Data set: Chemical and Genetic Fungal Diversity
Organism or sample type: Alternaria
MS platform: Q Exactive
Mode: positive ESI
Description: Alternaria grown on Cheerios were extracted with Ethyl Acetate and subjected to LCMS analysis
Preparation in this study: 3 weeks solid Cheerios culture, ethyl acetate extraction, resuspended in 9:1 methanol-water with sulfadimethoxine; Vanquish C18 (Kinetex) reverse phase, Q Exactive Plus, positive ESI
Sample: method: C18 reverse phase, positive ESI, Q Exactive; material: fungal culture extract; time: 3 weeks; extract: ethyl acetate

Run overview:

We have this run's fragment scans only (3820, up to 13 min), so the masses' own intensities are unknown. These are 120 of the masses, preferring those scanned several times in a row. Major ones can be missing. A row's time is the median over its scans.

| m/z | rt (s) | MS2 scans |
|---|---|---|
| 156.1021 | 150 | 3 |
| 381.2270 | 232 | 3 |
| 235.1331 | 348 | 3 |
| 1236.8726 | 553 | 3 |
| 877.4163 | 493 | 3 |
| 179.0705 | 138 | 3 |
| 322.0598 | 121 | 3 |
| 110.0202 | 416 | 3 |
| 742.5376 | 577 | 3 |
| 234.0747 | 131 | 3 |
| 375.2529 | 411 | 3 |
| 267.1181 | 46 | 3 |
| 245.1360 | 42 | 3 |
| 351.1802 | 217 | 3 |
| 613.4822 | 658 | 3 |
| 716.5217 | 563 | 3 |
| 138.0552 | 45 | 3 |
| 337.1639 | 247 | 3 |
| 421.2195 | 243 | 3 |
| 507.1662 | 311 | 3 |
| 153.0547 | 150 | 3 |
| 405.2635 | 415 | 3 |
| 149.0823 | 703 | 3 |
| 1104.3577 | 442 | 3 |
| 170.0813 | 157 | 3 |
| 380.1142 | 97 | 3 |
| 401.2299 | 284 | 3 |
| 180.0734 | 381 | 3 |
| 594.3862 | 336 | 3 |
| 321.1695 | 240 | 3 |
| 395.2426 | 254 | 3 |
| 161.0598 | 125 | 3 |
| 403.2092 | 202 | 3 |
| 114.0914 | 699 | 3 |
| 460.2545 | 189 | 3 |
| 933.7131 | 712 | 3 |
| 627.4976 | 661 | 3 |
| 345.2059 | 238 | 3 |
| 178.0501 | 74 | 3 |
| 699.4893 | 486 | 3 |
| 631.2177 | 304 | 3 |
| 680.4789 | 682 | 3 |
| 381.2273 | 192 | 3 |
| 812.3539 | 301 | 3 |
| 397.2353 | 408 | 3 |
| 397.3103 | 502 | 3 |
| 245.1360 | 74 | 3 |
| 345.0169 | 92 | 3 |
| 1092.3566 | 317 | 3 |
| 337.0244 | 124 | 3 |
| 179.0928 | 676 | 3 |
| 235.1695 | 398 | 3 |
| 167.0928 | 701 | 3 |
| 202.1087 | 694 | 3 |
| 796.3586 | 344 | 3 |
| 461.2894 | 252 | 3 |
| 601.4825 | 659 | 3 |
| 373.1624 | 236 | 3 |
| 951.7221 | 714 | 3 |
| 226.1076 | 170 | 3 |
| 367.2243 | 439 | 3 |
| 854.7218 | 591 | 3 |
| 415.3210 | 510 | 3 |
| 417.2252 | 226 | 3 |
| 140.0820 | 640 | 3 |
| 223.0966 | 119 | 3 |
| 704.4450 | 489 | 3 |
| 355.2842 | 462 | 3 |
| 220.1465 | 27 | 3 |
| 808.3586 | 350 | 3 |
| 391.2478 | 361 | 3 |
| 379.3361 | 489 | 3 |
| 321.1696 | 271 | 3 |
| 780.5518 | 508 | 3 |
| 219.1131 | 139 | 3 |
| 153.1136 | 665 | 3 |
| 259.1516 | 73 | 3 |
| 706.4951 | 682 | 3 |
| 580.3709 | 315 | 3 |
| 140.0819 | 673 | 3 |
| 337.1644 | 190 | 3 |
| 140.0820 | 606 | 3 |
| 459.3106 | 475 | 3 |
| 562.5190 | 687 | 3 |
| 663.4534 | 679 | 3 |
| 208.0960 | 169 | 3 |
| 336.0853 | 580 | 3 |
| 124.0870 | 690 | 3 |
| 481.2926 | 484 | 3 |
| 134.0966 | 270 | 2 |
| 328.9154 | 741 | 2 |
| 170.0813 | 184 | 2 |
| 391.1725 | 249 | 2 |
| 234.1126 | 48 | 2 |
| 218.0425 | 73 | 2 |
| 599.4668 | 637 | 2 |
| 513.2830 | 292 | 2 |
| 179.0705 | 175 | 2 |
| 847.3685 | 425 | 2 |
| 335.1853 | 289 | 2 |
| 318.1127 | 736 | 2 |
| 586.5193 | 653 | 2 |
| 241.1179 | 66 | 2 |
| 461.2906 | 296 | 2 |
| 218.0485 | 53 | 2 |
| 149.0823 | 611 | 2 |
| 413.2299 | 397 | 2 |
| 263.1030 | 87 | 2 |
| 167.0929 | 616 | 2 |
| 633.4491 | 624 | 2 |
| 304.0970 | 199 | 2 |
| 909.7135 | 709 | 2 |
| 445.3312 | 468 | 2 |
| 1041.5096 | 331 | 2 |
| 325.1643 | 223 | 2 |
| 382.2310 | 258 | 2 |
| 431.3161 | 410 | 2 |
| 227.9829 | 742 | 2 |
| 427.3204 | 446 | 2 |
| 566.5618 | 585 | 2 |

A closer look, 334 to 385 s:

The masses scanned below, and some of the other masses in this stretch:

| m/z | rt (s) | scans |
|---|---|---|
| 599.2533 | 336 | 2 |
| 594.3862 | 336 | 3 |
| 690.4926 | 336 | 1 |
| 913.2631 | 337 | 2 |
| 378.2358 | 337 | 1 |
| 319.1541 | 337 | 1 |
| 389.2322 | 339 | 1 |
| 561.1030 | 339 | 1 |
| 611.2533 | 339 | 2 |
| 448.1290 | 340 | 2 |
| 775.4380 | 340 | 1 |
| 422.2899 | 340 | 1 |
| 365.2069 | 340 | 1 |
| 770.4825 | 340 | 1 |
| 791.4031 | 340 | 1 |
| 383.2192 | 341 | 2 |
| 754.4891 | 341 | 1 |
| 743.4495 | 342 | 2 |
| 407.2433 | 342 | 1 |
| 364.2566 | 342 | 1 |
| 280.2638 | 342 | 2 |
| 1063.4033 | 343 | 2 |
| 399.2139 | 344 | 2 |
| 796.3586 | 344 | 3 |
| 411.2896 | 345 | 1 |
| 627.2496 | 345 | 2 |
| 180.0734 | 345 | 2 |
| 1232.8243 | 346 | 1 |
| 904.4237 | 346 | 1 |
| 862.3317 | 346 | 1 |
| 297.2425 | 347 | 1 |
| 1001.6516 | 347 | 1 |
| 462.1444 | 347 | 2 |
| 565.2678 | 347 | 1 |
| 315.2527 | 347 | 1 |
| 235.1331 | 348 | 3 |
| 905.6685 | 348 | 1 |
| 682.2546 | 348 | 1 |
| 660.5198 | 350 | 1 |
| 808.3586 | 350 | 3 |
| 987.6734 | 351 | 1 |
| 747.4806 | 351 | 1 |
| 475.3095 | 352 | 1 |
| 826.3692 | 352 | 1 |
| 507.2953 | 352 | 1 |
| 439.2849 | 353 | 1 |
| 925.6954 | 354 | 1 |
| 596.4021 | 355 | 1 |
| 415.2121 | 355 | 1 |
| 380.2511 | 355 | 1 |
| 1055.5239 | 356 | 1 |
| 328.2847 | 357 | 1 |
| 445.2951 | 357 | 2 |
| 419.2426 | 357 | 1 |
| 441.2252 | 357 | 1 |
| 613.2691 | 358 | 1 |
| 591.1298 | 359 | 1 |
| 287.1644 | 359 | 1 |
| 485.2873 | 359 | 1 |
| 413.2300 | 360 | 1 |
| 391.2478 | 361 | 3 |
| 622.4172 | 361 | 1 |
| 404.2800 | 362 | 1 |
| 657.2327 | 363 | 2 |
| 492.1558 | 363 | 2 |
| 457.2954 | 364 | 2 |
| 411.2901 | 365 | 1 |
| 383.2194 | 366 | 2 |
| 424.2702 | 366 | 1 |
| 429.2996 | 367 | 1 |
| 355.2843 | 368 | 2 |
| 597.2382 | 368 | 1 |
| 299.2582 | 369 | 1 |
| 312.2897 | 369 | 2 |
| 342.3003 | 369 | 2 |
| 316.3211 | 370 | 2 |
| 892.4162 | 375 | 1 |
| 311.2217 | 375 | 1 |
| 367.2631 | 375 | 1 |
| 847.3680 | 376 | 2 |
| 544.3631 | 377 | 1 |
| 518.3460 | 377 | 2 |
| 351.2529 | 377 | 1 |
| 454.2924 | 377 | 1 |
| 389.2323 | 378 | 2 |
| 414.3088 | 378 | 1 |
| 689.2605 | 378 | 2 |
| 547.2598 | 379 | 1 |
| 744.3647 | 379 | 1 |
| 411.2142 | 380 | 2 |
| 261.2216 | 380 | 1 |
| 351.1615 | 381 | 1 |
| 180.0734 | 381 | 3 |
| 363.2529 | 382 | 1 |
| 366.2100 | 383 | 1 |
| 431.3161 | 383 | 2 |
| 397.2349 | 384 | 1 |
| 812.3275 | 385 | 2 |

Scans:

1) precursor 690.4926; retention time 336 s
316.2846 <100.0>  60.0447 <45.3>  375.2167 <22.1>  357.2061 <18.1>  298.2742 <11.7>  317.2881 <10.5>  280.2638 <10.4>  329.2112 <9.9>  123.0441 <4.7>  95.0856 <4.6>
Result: Candidate ion formulas, none certain: C40H68NO8+, score 0.49. By mass alone: 60.0447 C2H6NO+.

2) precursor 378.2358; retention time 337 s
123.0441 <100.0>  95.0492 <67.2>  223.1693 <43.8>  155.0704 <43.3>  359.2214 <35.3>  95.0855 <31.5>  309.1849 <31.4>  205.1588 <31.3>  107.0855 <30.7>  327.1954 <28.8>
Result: By mass alone: 155.0704 C8H11O3+, 123.0441 C7H7O2+, 107.0855 C8H11+, 95.0855 C7H11+, 95.0492 C6H7O+.

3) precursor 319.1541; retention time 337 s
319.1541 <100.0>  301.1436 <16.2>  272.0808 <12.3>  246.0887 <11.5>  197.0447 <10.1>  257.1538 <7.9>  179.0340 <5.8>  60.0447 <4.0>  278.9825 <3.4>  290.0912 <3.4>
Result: Likely formula C18H22O5 ([M+H]+, ion C18H23O5+).
Peak formulas, by exact mass: 319.1541: precursor; 301.1436: C18H21O4+ loss of H2O; 257.1538: C17H21O2+ loss of CH2O3; 246.0887: C14H14O4+•; 197.0447: C9H9O5+; 179.0340: C9H7O4+

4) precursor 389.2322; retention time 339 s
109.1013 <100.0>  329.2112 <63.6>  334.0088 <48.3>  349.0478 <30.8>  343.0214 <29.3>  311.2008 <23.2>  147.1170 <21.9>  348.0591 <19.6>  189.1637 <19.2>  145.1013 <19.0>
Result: Likely formula C23H32O5 ([M+H]+, ion C23H33O5+).
Peak formulas, by exact mass: 329.2112: C21H29O3+ loss of C2H4O2; 311.2008: C21H27O2+ loss of C2H6O3; 189.1637: C14H21+; 147.1170: C11H15+; 145.1013: C11H13+; 109.1013: C8H13+
Candidates for C23H32O5 [M+H]+, with the chance of each: Tricycloalternarene b, CC(=O)OCC(C)=CCCC(C)C1=CCC2(C)OC3=C(CC12)C(=O)C(O)CC3: 0.11; CC(=O)OC(C)(C)C=CCC(C)C1=CCC2(C)OC3=C(CC12)C(=O)C(O)CC3 (in silico): 0.04; CC(=O)OCC(C)=CCCC(C)C1=CCC2(C)OC3=C(CC12)C(=O)CCC3O (in silico): 0.04; other: 0.81

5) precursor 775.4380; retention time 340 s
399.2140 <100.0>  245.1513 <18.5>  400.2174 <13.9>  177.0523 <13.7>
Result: Best ion formula, uncertain: C44H64NaO10+. Another ion of the same compound would help confirm this.
Peak formulas, by exact mass: 399.2140: C22H32NaO5+; 245.1513: C14H22NaO2+; 177.0523: C8H10NaO3+

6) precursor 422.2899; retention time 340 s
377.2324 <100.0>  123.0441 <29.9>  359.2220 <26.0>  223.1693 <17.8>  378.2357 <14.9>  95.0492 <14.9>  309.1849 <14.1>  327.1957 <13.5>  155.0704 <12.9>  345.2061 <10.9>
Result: Likely formula C24H36O5 ([M+NH4]+, ion C24H40NO5+).
Peak formulas, by exact mass: 377.2324: C22H33O5+ loss of C2H7N; 359.2220: C22H31O4+; 345.2061: C21H29O4+; 327.1957: C21H27O3+; 309.1849: C21H25O2+; 223.1693: C14H23O2+; 155.0704: C8H11O3+; 123.0441: C7H7O2+; 95.0492: C6H7O+

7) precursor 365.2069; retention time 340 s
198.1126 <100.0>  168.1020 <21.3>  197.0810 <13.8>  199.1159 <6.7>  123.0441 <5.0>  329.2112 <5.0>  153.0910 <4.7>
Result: Candidate ion formulas, none certain: C19H29N2O5+, score 0.42. By mass alone: 123.0441 C7H7O2+.

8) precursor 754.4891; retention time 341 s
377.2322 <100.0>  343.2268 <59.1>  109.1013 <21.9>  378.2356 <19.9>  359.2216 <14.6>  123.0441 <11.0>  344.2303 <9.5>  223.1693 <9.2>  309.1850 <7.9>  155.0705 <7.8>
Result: Candidate ion formulas, none certain: C44H68NO9+, score 0.62. If right, neutral C44H67NO9, [M+H]+. If C44H68NO9+: peaks explained: 377.2322 C22H33O5+, 359.2216 C22H31O4+, 343.2268 C22H31O3+, 309.1850 C21H25O2+, 223.1693 C14H23O2+, 155.0705 C8H11O3+, 123.0441 C7H7O2+, 109.1013 C8H13+.

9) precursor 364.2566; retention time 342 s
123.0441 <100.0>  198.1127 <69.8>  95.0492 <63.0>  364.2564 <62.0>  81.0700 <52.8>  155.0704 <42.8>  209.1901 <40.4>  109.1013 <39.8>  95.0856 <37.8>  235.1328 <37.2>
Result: Best ion formula, uncertain: C22H35O4+. The selected precursor is its M+1 isotope peak.

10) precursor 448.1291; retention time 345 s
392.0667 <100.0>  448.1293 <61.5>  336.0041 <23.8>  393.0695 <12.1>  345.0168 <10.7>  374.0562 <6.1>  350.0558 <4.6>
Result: Reads as metal adduct ion.

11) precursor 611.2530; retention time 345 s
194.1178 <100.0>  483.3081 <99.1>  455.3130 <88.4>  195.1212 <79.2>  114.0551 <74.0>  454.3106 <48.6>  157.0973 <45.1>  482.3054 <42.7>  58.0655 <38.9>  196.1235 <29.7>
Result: By mass alone: 157.0973 C7H13N2O2+, 114.0551 C5H8NO2+, 58.0655 C3H8N+.

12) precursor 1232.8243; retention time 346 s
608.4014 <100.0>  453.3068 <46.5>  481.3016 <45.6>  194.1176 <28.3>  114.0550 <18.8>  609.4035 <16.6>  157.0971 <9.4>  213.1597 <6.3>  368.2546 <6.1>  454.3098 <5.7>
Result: Likely formula C31H53N5O7 ([2M+NH4]+, ion C62H110N11O14+). Likely class: Peptidomimetics. Another ion of the same compound would help confirm this.
Peak formulas, by exact mass: 213.1597: C11H21N2O2+; 194.1176: C11H16NO2+; 157.0971: C7H13N2O2+; 114.0550: C5H8NO2+

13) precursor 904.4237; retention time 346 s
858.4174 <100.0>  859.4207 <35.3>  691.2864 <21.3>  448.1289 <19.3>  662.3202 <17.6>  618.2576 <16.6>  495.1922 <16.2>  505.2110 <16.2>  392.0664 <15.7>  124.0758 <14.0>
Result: Mass differences fit CH2O2 to 858.4174. By mass alone: 124.0758 C7H10NO+.

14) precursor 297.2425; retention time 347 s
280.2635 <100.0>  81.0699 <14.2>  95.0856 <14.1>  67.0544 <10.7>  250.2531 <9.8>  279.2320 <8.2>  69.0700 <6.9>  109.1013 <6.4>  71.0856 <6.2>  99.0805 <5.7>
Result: The ion is C18H33O3+. Some main peaks are unassigned, so the spectrum may be mixed.

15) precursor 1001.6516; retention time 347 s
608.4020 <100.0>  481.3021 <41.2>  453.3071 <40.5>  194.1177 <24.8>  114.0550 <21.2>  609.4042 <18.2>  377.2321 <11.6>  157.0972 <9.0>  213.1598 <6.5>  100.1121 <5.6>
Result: By mass alone: 157.0972 C7H13N2O2+, 114.0550 C5H8NO2+, 100.1121 C6H14N+.

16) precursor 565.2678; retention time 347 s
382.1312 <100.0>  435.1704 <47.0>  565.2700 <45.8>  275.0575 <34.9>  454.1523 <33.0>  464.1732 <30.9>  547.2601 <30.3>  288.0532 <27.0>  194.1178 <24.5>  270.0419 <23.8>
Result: Candidate ion formulas, none certain: C35H37N2O5+, score 0.12.

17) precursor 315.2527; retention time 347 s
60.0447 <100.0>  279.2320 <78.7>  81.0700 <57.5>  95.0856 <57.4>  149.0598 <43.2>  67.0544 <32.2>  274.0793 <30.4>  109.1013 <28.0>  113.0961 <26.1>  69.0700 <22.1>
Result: The ion is C18H35O4+.
Peak formulas, by exact mass: 279.2320: C18H31O2+ loss of 2 H2O; 113.0961: C7H13O+; 109.1013: C8H13+; 95.0856: C7H11+; 81.0700: C6H9+; 69.0700: C5H9+; 67.0544: C5H7+

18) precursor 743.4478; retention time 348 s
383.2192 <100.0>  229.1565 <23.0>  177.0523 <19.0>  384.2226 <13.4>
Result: Best ion formula, uncertain: C44H64NaO8+.
Peak formulas, by exact mass: 383.2192: C22H32NaO4+; 229.1565: C14H22NaO+; 177.0523: C8H10NaO3+

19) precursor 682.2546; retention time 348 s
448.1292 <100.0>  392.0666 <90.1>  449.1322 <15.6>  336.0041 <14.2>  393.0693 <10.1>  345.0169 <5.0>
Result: No annotation.

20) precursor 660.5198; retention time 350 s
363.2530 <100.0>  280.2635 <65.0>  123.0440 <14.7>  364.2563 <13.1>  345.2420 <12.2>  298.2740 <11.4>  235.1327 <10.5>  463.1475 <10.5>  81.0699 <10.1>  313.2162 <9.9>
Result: Candidate ion formulas, none certain: C40H70NO6+, score 0.61. If C40H70NO6+: assigned ions: 363.2530 C22H35O4+, 345.2420 C22H33O3+, 313.2162 C21H29O2+, 298.2740 C18H36NO2+, 280.2635 C18H34NO+, 235.1327 C14H19O3+, 123.0440 C7H7O2+, 81.0699 C6H9+.

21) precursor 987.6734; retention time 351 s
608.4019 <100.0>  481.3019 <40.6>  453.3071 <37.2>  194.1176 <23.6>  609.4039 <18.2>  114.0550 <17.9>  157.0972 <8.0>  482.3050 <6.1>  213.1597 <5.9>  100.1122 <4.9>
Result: By mass alone: 157.0972 C7H13N2O2+, 114.0550 C5H8NO2+.

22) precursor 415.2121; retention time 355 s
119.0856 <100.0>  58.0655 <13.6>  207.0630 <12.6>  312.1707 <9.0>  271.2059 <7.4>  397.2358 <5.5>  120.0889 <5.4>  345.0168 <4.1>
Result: The ion is C24H31O6+.
Peak formulas, by exact mass: 271.2059: C19H27O+; 119.0856: C9H11+
Candidates for C24H30O6 [M+H]+, with the chance of each: Austinoneol, C=C1C2(C)CC3=C(C)C4(C=CC(=O)OC4(C)C)CCC3(C)C1(C(=O)OC)C(=O)C2O: 0.15; other: 0.85

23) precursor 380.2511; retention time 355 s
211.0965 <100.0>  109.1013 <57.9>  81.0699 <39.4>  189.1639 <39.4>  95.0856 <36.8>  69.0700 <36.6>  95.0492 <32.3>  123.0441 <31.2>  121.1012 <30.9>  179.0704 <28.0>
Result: Likely formula C22H34O5 ([M+H]+, ion C22H35O5+). Likely class: Prenol lipids. The selected precursor is its M+1 isotope peak.

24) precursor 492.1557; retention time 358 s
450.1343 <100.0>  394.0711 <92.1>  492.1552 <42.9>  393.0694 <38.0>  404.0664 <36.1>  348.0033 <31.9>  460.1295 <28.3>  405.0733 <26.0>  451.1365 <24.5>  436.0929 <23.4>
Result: Mass differences fit CH4O to 460.1295, C4H8 to 436.0929.

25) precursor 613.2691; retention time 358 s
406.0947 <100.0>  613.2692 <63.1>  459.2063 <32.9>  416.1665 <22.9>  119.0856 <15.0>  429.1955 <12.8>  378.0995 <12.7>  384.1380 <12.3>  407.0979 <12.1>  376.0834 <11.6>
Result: By mass alone: 119.0856 C9H11+.

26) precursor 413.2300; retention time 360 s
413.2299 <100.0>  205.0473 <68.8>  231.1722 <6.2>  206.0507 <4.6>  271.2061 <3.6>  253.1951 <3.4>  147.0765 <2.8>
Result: Likely formula C23H34O5 ([M+Na]+, ion C23H34NaO5+).
Peak formulas, by exact mass: 413.2299: precursor; 271.2061: C19H27O+; 253.1951: C19H25+; 231.1722: C14H24NaO+; 205.0473: C9H10NaO4+

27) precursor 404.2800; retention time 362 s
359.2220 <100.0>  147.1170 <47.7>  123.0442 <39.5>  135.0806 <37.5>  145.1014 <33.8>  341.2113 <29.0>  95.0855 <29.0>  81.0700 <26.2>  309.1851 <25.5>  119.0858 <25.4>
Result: Best ion formula, uncertain: C24H38NO4+.
Peak formulas, by exact mass: 359.2220: C22H31O4+ loss of C2H7N; 341.2113: C22H29O3+; 309.1851: C21H25O2+; 147.1170: C11H15+; 145.1014: C11H13+; 135.0806: C9H11O+; 123.0442: C7H7O2+; 119.0858: C9H11+; 95.0855: C7H11+; 81.0700: C6H9+

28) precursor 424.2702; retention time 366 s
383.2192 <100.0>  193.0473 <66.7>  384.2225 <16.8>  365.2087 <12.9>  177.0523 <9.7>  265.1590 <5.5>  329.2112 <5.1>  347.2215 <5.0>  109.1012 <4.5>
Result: The ion is C23H38NO6+. A better scan would help confirm this. Some main peaks are unassigned, so the spectrum may be mixed.

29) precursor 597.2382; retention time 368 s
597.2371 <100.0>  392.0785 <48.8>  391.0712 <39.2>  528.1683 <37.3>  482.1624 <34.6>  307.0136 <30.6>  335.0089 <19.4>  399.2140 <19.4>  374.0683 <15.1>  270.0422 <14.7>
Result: Not annotated.

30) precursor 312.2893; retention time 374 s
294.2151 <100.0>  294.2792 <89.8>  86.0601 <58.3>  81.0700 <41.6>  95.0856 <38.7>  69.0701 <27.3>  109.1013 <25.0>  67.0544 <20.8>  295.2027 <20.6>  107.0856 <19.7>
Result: The ion is C19H38NO2+.
Peak formulas, by exact mass: 294.2792: C19H36NO+ loss of H2O; 109.1013: C8H13+; 107.0856: C8H11+; 95.0856: C7H11+; 86.0601: C4H8NO+; 81.0700: C6H9+; 69.0701: C5H9+; 67.0544: C5H7+

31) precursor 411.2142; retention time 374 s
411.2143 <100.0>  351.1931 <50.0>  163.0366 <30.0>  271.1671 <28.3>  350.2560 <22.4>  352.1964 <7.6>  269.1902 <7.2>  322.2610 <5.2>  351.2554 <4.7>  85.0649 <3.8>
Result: Likely formula C23H32O5 ([M+Na]+, ion C23H32NaO5+).
Peak formulas, by exact mass: 411.2143: precursor; 351.1931: C21H28NaO3+ loss of C2H4O2; 271.1671: C16H24NaO2+; 269.1902: C19H25O+; 163.0366: C7H8NaO3+; 85.0649: C5H9O+

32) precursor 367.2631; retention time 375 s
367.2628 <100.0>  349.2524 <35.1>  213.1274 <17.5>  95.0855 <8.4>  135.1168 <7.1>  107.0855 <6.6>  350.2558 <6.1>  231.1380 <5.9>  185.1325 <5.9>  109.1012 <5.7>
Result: The ion is C25H35O2+. Likely class: Prenol lipids.
Peak formulas, by exact mass: 367.2628: precursor; 349.2524: C25H33O+ loss of H2O; 231.1380: C15H19O2+; 213.1274: C15H17O+; 185.1325: C14H17+; 135.1168: C10H15+; 109.1012: C8H13+; 107.0855: C8H11+; 95.0855: C7H11+

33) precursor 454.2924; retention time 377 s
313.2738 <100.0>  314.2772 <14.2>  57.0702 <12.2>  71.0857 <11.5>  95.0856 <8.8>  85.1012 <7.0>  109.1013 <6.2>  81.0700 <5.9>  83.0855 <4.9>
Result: [M+H]+ of LPE 16:0, C21H44NO7P (rule-based lipid annotation).
Peak formulas, by exact mass: 313.2738: C19H37O3+; 109.1013: C8H13+; 95.0856: C7H11+; 85.1012: C6H13+; 83.0855: C6H11+; 81.0700: C6H9+; 71.0857: C5H11+; 57.0702: C4H9+

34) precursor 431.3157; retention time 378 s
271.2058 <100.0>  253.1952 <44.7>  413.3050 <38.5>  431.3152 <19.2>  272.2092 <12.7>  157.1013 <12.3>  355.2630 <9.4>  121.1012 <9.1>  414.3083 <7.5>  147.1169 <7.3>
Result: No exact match. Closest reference: diosgenin, CC1CCC2(OC1)OC1CC3C4CC=C5CC(O)CCC5(C)C4CCC3(C)C1C2C ([M+H]+ 415.3207), shifted by +15.9949 (+O). 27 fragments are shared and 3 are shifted. Likely C27H42O4, observed as [M+H]+. The scaffold is a hypothesis.
Peak formulas, by exact mass: 431.3152: precursor; 271.2058: C19H27O+; 253.1952: C19H25+; 157.1013: C12H13+; 147.1169: C11H15+; 121.1012: C9H13+

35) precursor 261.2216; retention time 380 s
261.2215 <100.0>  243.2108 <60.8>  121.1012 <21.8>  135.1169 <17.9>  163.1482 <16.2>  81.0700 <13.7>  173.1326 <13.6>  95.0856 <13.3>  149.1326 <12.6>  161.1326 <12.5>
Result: The ion is C18H29O+.
Peak formulas, by exact mass: 261.2215: precursor; 243.2108: C18H27+ loss of H2O; 173.1326: C13H17+ loss of C5H12O; 163.1482: C12H19+ loss of C6H10O; 161.1326: C12H17+; 149.1326: C11H17+; 135.1169: C10H15+; 121.1012: C9H13+; 95.0856: C7H11+; 81.0700: C6H9+

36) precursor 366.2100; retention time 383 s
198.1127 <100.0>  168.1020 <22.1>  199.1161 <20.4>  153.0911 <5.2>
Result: Candidate ion formulas, none certain: C20H32NO3S+, score 0.35.

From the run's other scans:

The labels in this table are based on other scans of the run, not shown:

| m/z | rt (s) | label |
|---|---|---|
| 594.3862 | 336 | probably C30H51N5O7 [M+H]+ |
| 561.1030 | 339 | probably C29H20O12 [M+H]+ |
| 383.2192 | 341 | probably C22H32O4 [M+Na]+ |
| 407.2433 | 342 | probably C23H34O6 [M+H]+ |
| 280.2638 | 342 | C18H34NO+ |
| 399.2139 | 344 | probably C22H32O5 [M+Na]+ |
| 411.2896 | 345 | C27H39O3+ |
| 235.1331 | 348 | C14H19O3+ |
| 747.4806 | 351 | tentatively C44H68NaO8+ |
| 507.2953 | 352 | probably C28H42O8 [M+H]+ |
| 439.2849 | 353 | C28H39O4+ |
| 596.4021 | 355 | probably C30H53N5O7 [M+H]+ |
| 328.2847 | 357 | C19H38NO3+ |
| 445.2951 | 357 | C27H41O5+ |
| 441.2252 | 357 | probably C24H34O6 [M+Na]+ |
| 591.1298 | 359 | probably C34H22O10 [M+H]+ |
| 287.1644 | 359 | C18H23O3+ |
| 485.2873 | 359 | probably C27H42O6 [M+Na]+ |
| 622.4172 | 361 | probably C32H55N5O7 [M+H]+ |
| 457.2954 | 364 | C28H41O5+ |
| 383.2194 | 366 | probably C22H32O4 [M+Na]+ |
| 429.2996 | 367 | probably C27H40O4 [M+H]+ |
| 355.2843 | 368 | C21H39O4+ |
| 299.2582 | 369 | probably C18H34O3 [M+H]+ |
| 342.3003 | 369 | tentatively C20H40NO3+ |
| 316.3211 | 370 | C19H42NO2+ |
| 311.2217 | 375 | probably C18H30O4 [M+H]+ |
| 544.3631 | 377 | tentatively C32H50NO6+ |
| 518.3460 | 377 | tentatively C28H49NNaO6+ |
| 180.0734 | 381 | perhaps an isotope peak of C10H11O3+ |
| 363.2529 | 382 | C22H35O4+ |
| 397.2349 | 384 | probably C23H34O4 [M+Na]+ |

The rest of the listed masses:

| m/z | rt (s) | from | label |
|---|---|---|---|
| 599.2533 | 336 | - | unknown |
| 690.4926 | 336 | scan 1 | unknown |
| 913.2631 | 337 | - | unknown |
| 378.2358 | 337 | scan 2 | unknown |
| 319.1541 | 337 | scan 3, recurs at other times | probably C18H22O5 [M+H]+ (perhaps background, or a peak's tail) |
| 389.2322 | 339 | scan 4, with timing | probably [M+H-H2O]+ of the molecule that gives 407.2433 (C23H34O6) |
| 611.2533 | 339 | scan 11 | unknown |
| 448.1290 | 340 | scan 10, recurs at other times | probably a metal adduct ion (perhaps background, or a peak's tail) |
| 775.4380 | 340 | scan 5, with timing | probably [2M+Na]+ of the molecule that gives 399.2139 (C22H32O5) |
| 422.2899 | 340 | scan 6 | probably C24H36O5 [M+NH4]+ |
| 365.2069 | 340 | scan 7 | unknown |
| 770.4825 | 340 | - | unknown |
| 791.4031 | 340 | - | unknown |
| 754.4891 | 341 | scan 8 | unknown |
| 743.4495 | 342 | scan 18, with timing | probably [2M+Na]+ of the molecule that gives 383.2192 (C22H32O4) |
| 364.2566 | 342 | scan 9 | perhaps an isotope peak of C22H35O4+ |
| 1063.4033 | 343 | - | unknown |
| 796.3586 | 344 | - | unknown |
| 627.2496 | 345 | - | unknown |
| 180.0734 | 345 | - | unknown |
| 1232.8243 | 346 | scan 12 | probably C31H53N5O7 [2M+NH4]+ |
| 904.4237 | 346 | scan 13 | unknown |
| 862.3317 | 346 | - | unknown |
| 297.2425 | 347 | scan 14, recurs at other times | probably C18H33O3+ (the spectrum may be mixed) (perhaps background, or a peak's tail) |
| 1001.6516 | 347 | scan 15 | unknown |
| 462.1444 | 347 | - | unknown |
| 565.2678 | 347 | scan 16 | unknown |
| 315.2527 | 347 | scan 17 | C18H35O4+ |
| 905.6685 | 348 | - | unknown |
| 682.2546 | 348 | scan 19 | unknown |
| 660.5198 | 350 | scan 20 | unknown |
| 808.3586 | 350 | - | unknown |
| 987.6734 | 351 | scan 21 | unknown |
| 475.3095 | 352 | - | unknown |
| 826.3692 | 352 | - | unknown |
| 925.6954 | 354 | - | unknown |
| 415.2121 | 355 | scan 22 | C24H31O6+ |
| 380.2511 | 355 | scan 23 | perhaps an isotope peak of C22H35O5+ |
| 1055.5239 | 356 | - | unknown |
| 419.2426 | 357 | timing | probably [M+H]+ of the molecule that gives 441.2252 (C24H34O6) |
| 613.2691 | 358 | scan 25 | unknown |
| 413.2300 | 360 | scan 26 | probably C23H34O5 [M+Na]+ |
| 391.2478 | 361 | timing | probably [M+H]+ of the molecule that gives 413.2300 (C23H34O5) |
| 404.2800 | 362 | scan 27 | tentatively C24H38NO4+ |
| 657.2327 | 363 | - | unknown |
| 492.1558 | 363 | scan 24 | unknown |
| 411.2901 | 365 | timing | probably [M+H-H2O]+ of the molecule that gives 429.2996 (C27H40O4) |
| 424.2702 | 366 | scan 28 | probably C23H38NO6+ (the spectrum may be mixed) |
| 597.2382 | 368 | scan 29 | unknown |
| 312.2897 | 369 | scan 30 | C19H38NO2+ |
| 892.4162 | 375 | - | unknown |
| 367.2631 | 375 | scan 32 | C25H35O2+ |
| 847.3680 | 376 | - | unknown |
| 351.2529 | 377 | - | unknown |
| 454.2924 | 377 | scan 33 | LPE 16:0, C21H44NO7P [M+H]+ |
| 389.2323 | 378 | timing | probably [M+H]+ of the molecule that gives 411.2142 (C23H32O5) |
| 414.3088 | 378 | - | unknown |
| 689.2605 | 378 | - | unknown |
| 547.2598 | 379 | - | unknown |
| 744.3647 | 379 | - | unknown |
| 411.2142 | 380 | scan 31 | probably C23H32O5 [M+Na]+ |
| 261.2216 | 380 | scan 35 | C18H29O+ |
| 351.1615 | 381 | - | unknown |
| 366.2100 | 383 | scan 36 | unknown |
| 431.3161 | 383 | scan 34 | probably C27H42O4 [M+H]+ |
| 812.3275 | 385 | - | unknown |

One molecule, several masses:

- At 341 s, 2 masses probably come from one molecule, C22H32O4: 383.2192 [M+Na]+ and 743.4495 [2M+Na]+.
- At 342 s, 2 masses probably come from one molecule, C23H34O6: 407.2433 [M+H]+ and 389.2322 [M+H-H2O]+.
- At 344 s, 2 masses probably come from one molecule, C22H32O5: 399.2139 [M+Na]+ and 775.4380 [2M+Na]+.
- At 357 s, 2 masses probably come from one molecule, C24H34O6: 441.2252 [M+Na]+ and 419.2426 [M+H]+.
- At 360 s, 2 masses probably come from one molecule, C23H34O5: 413.2300 [M+Na]+ and 391.2478 [M+H]+.
- At 367 s, 2 masses probably come from one molecule, C27H40O4: 429.2996 [M+H]+ and 411.2901 [M+H-H2O]+.
- At 380 s, 2 masses probably come from one molecule, C23H32O5: 411.2142 [M+Na]+ and 389.2323 [M+H]+.